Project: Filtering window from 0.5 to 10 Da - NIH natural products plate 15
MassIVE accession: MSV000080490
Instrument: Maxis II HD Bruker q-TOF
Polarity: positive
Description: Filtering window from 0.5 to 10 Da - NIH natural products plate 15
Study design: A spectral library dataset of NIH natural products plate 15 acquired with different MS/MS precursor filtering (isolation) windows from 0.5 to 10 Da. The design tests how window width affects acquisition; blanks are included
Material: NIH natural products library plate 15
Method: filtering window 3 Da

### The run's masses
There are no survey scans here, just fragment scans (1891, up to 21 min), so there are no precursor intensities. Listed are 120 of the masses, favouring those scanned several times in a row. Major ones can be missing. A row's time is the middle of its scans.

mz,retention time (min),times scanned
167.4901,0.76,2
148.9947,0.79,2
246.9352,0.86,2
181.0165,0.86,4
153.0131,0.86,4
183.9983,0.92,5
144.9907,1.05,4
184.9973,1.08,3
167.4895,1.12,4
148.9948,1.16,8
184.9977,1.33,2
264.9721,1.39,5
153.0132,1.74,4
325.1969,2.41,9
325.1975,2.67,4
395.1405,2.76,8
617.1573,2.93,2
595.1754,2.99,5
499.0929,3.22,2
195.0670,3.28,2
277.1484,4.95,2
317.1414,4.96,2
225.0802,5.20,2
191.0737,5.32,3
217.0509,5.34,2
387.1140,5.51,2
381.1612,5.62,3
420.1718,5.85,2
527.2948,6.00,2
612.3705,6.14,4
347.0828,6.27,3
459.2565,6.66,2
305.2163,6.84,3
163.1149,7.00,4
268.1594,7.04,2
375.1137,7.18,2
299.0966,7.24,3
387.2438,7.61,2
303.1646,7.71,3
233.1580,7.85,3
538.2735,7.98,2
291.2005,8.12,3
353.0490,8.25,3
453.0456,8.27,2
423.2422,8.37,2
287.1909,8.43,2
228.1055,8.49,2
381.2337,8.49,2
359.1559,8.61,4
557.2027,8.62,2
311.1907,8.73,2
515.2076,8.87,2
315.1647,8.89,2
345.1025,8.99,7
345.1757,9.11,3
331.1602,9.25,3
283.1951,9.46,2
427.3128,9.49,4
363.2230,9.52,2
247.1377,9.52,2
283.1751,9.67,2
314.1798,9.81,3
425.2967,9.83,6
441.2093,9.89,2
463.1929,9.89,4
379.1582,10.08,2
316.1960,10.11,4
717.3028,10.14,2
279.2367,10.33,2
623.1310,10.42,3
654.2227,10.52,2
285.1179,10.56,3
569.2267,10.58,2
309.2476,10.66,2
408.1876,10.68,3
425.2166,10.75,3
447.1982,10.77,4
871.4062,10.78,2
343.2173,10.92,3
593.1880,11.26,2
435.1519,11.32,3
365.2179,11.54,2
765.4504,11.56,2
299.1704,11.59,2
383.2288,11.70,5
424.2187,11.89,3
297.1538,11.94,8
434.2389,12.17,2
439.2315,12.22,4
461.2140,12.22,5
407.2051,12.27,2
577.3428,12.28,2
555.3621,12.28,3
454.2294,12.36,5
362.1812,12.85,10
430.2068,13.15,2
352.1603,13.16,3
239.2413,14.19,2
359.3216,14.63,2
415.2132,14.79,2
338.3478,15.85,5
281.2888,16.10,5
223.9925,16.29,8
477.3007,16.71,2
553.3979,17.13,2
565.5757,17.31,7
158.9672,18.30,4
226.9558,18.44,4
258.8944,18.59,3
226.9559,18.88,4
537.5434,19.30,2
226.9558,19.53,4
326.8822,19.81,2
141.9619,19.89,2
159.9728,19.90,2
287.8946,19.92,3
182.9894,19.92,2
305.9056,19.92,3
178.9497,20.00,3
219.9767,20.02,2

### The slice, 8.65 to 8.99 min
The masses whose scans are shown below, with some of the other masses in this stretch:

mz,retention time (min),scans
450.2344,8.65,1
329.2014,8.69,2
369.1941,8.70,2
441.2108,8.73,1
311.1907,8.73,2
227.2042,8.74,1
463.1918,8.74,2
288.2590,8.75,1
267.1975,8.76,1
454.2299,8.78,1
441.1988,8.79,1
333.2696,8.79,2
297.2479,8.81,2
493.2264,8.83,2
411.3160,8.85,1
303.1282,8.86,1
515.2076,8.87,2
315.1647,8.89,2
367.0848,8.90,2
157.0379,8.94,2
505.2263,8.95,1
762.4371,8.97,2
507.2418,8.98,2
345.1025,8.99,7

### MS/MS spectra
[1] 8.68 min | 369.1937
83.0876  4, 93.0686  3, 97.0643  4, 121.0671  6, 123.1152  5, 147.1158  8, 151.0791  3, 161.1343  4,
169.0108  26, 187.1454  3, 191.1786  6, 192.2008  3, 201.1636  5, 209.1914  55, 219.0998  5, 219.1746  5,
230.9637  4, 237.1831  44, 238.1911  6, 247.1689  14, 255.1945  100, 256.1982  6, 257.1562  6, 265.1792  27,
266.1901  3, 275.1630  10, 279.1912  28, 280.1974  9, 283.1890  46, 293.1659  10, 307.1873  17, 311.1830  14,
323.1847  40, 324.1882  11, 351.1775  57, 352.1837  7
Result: Tentatively 3-Hydroxytetradecane-1,3,4-tricarboxylate, CCCCCCCCCCC(C(=O)O)C(O)(CCC(=O)O)C(=O)O or a related isomer (C17H30O7, [M+Na]+). Class: Carboxylic acids and derivatives.
Ranked candidates for C17H30O7 [M+Na]+:
  3-Hydroxytetradecane-1,3,4-tricarboxylate, CCCCCCCCCCC(C(=O)O)C(O)(CCC(=O)O)C(=O)O 0.44
  2-hydroxytetradecane-1,2,3-tricarboxylic acid, CCCCCCCCCCCC(C(=O)O)C(O)(CC(=O)O)C(=O)O 0.13
  2,3-dihydroxy-2-tridecanoylbutanedioic acid, CCCCCCCCCCCCC(=O)C(O)(C(=O)O)C(O)C(=O)O 0.06
  2-hydroxy-2-(2-oxo-2-undecoxyethyl)butanedioic acid, CCCCCCCCCCCOC(=O)CC(O)(CC(=O)O)C(=O)O 0.04
  1-dodecoxyethane-1,1,2-tricarboxylic acid, CCCCCCCCCCCCOC(CC(=O)O)(C(=O)O)C(=O)O 0.03
  something else 0.30
Peaks:
  169.0108 C5H6NaO5+
  201.1636 C15H21+
  209.1914 C14H25O+
  219.0998 C11H16NaO3+
  219.1746 C15H23O+
  237.1831 C13H26NaO2+
  283.1890 C14H28NaO4+
  307.1873 C16H28NaO4+
  311.1830 C15H28NaO5+
  323.1847 C16H28NaO5+
  351.1775 C17H28NaO6+

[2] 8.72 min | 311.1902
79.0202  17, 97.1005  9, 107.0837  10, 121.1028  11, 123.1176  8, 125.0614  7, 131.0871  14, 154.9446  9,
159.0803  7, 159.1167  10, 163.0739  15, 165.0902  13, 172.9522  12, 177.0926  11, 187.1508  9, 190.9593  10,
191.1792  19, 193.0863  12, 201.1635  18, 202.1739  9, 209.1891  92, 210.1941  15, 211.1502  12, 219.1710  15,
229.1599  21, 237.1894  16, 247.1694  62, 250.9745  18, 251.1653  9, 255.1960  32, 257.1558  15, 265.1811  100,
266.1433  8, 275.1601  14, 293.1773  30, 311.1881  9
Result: Elutes with scan 1, and the two masses fit one molecule, C17H30O7, as [M+Na]+ there and [M+H-2H2O]+ here. Without that clue: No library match. No formula scored well. Mass differences fit H2O to 293.1773, 3 H2O to 257.1558, C2H2O3 to 237.1894. By mass alone: 131.0871 C10H11+, 123.1176 C9H15+, 97.1005 C7H13+.

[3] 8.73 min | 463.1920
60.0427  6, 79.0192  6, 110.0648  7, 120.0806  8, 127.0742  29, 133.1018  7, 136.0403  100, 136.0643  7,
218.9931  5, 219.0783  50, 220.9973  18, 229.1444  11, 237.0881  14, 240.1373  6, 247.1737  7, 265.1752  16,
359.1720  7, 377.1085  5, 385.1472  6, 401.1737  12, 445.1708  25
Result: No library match. No formula scored well. By mass alone: 133.1018 C10H13+, 79.0192 C5H3O+.

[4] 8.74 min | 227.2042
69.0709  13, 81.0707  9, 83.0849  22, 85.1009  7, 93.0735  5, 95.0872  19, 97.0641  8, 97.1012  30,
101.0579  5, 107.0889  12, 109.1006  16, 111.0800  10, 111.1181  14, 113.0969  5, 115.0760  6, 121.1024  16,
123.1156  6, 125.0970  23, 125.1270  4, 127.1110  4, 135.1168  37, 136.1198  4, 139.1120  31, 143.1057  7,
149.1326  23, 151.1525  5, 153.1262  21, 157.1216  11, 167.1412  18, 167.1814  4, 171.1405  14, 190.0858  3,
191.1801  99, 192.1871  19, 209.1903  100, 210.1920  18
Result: Tentatively delta-Tetradecalactone, CCCCCCCCCC1CCCC(=O)O1 or a related isomer (C14H26O2, [M+H]+).
Ranked candidates for C14H26O2 [M+H]+:
  delta-Tetradecalactone, CCCCCCCCCC1CCCC(=O)O1 0.36
  gamma-Tetradecalactone, CCCCCCCCCCC1CCC(=O)O1 0.07
  8-heptyloxocan-2-one, CCCCCCCC1CCCCCC(=O)O1 0.04
  something else 0.53
Peaks:
  69.0709 C5H9+
  81.0707 C6H9+
  83.0849 C6H11+
  85.1009 C6H13+
  97.0641 C6H9O+
  97.1012 C7H13+
  109.1006 C8H13+
  111.0800 C7H11O+
  111.1181 C8H15+
  113.0969 C7H13O+
  115.0760 C6H11O2+
  121.1024 C9H13+
  125.0970 C8H13O+
  139.1120 C9H15O+
  143.1057 C8H15O2+
  149.1326 C11H17+
  157.1216 C9H17O2+
  191.1801 C14H23+
  209.1903 C14H25O+

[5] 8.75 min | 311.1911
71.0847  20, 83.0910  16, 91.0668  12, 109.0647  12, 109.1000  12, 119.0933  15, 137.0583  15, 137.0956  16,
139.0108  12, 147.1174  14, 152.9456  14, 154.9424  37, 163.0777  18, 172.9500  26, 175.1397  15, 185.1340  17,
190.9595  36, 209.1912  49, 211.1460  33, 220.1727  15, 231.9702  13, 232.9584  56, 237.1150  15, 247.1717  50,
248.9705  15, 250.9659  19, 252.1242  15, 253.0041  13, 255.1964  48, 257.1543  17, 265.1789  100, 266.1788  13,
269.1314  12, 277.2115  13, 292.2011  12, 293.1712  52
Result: Appears at about the same time as scan 1, and together they fit one molecule, C17H30O7, as [M+Na]+ there and [M+H-2H2O]+ here. Without that clue: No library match. No formula scored well. By mass alone: 147.1174 C11H15+, 71.0847 C5H11+.

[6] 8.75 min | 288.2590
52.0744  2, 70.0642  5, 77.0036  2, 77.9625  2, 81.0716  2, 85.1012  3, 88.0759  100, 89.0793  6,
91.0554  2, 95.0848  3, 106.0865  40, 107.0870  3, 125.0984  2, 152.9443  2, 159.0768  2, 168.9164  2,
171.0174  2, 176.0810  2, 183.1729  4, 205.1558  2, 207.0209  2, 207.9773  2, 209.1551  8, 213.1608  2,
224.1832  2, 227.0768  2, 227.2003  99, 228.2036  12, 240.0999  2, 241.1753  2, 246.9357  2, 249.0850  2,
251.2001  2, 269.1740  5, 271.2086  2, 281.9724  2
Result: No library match. No formula scored well. By mass alone: 88.0759 C4H10NO+.

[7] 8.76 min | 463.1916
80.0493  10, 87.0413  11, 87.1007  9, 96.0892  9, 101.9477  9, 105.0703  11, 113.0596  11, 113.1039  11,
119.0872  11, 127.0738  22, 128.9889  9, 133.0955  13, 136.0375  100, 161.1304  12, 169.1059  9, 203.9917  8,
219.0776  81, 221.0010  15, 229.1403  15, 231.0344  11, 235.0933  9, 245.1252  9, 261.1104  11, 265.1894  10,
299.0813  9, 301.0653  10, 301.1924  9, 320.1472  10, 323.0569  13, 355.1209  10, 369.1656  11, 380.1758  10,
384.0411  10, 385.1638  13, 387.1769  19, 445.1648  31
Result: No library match. No formula scored well. By mass alone: 105.0703 C8H9+, 80.0493 C5H6N+.

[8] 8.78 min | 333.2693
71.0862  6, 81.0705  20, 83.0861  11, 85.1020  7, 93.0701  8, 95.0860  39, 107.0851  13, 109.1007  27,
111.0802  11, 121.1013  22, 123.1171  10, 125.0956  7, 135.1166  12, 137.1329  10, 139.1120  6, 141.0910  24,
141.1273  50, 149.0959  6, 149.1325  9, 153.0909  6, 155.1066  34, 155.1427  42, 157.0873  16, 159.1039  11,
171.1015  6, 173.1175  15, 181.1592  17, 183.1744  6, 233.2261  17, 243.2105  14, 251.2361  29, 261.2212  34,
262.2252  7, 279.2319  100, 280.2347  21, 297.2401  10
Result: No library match. No formula scored well. By mass alone: 123.1171 C9H15+, 121.1013 C9H13+, 95.0860 C7H11+, 93.0701 C7H9+, 85.1020 C6H13+, 83.0861 C6H11+, 81.0705 C6H9+, 71.0862 C5H11+.

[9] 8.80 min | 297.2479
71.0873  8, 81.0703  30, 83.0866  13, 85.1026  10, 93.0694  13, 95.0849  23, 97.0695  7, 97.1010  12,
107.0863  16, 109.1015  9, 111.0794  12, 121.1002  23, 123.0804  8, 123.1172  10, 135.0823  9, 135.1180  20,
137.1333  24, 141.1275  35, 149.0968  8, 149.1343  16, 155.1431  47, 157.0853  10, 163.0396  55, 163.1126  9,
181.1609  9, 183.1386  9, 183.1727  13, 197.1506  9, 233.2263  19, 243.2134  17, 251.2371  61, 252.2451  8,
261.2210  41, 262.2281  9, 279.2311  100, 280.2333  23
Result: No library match. No formula scored well. Mass differences fit 3 H2O to 243.2134. By mass alone: 97.1010 C7H13+, 85.1026 C6H13+, 83.0866 C6H11+, 81.0703 C6H9+.

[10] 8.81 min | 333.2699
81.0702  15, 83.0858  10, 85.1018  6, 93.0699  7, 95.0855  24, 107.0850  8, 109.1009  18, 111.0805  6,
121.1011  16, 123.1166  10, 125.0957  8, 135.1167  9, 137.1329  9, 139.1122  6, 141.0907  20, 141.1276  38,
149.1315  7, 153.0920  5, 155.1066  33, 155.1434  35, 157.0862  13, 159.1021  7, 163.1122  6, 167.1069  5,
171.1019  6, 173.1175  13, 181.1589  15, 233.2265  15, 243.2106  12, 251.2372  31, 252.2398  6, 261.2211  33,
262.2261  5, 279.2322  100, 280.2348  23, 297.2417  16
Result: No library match. No formula scored well. By mass alone: 121.1011 C9H13+, 95.0855 C7H11+, 93.0699 C7H9+, 85.1018 C6H13+, 83.0858 C6H11+, 81.0702 C6H9+.

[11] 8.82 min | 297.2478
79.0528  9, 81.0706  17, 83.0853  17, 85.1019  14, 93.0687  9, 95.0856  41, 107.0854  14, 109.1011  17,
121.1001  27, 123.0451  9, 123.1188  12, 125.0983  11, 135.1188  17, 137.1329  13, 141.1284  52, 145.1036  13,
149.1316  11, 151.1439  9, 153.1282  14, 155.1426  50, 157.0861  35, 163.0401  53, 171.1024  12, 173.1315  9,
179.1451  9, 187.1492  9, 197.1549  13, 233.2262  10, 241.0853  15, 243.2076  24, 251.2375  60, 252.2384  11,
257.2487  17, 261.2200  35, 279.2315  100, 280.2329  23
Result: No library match. No formula scored well. By mass alone: 95.0856 C7H11+, 85.1019 C6H13+, 83.0853 C6H11+, 81.0706 C6H9+.

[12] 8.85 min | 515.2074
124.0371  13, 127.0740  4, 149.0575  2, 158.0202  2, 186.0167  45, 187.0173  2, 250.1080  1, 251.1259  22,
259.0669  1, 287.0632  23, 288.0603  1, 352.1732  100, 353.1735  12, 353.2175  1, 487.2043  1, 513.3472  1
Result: Likely CCC(=NC(=O)c1cccc(NC=O)c1O)C(=O)OC(C)C(OC(=O)C(C)CC)C(CC)C(=O)O or a close isomer (C24H32N2O9, [M+Na]+). A better scan would help confirm this.
Ranked candidates for C24H32N2O9 [M+Na]+:
  CCC(=NC(=O)c1cccc(NC=O)c1O)C(=O)OC(C)C(OC(=O)C(C)CC)C(CC)C(=O)O 0.45
  Antimycin A5b, CCC1C(=O)OC(C)C(NC(=O)c2cccc(NC=O)c2O)C(=O)OC(C)C1OC(=O)CC(C)C 0.04
  CCC(C)C(=O)OC1C(C)OC(=O)C(NC(=O)c2cccc(NC=O)c2O)C(C)OC(=O)C1CC 0.03
  something else 0.48
Peaks:
  124.0371 C4H7NNaO2+
  186.0167 C8H5NNaO3+
  287.0632 C12H12N2NaO5+
  352.1732 C16H27NNaO6+

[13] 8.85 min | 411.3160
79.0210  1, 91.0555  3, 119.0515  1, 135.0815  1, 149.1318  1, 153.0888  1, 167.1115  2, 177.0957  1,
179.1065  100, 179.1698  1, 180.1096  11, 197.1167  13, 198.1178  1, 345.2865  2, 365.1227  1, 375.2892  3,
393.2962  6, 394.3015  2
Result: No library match. Tentative formulas, best first: C24H43O5+ 0.15.

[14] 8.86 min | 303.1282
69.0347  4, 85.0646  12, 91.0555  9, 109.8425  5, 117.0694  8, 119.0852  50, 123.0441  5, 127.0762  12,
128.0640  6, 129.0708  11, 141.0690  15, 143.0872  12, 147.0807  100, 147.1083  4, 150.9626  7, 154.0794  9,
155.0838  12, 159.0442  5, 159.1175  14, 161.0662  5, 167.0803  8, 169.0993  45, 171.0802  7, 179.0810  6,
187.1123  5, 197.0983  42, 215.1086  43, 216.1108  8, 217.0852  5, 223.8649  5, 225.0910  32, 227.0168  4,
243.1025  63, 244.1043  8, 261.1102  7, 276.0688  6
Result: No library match. No formula scored well. By mass alone: 159.1175 C12H15+, 129.0708 C10H9+, 91.0555 C7H7+.

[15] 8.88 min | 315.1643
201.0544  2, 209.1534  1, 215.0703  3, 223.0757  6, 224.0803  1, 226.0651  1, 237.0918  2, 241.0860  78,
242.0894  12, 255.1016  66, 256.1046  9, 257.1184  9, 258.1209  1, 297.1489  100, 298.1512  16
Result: [M+H]+ of C19H22O4; best candidate, uncertain: C=CC(C)(C)c1cc2cc3c(cc2oc1=O)OC(C(C)(C)O)C3. Class: Coumarins and derivatives.
Ranked candidates for C19H22O4 [M+H]+:
  C=CC(C)(C)c1cc2cc3c(cc2oc1=O)OC(C(C)(C)O)C3 0.55
  C=CC(C)(C)c1cc2ccc3c(c2oc1=O)CC(C(C)(C)O)O3 0.05
  something else 0.40
Peaks:
  241.0860 C15H13O3+
  255.1016 C16H15O3+
  257.1184 C16H17O3+
  297.1489 C19H21O3+

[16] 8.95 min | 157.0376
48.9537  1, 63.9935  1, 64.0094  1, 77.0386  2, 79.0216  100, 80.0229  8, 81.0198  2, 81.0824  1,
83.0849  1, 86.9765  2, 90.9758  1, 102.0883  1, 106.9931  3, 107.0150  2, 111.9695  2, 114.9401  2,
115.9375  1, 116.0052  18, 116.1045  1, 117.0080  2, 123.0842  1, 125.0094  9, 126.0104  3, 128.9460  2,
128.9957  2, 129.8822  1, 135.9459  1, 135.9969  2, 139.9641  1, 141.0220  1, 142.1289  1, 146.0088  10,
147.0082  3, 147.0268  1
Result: Ion formula C4H13O2S2+; adduct and structure open.
Peaks:
  79.0216 C2H7OS+
  125.0094 C3H9OS2+

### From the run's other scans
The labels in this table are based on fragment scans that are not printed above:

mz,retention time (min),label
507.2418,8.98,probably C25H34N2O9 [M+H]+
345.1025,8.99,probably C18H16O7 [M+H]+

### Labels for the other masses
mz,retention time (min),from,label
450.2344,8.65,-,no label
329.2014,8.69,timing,"probably [M+H-H2O]+ of the molecule that gives 369.1941 (tentatively 3-Hydroxytetradecane-1,3,4-tricarboxylate or an isomer)"
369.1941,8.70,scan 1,"tentatively 3-Hydroxytetradecane-1,3,4-tricarboxylate or an isomer, C17H30O7 [M+Na]+"
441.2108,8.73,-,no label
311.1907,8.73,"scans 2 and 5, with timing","probably [M+H-2H2O]+ of the molecule that gives 369.1941 (tentatively 3-Hydroxytetradecane-1,3,4-tricarboxylate or an isomer)"
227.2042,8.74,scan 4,"tentatively delta-Tetradecalactone or an isomer, C14H26O2 [M+H]+"
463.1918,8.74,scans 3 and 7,no label
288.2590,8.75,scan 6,no label
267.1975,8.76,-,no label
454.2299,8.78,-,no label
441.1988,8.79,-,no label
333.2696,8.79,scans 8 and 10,no label
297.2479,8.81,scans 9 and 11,no label
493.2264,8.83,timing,probably [M+H]+ of the molecule that gives 515.2076 (C24H32N2O9)
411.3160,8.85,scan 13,no label
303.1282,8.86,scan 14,no label
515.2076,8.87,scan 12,"likely CCC(=NC(=O)c1cccc(NC=O)c1O)C(=O)OC(C)C(OC(=O)C(C)CC)C(CC)C(=O)O or an isomer, C24H32N2O9 [M+Na]+"
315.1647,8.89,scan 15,"tentatively C=CC(C)(C)c1cc2cc3c(cc2oc1=O)OC(C(C)(C)O)C3, C19H22O4 [M+H]+"
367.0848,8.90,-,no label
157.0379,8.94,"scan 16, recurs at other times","C4H13O2S2+ (perhaps background, or a peak's tail)"
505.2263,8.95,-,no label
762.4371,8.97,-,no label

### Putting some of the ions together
- At 8.70 min, 3 masses probably come from one molecule, tentatively 3-Hydroxytetradecane-1,3,4-tricarboxylate or an isomer (C17H30O7): 369.1941 [M+Na]+, 329.2014 [M+H-H2O]+ and 311.1907 [M+H-2H2O]+.
- At 8.87 min, 2 masses probably come from one molecule, likely CCC(=NC(=O)c1cccc(NC=O)c1O)C(=O)OC(C)C(OC(=O)C(C)CC)C(CC)C(=O)O or an isomer (C24H32N2O9): 515.2076 [M+Na]+ and 493.2264 [M+H]+.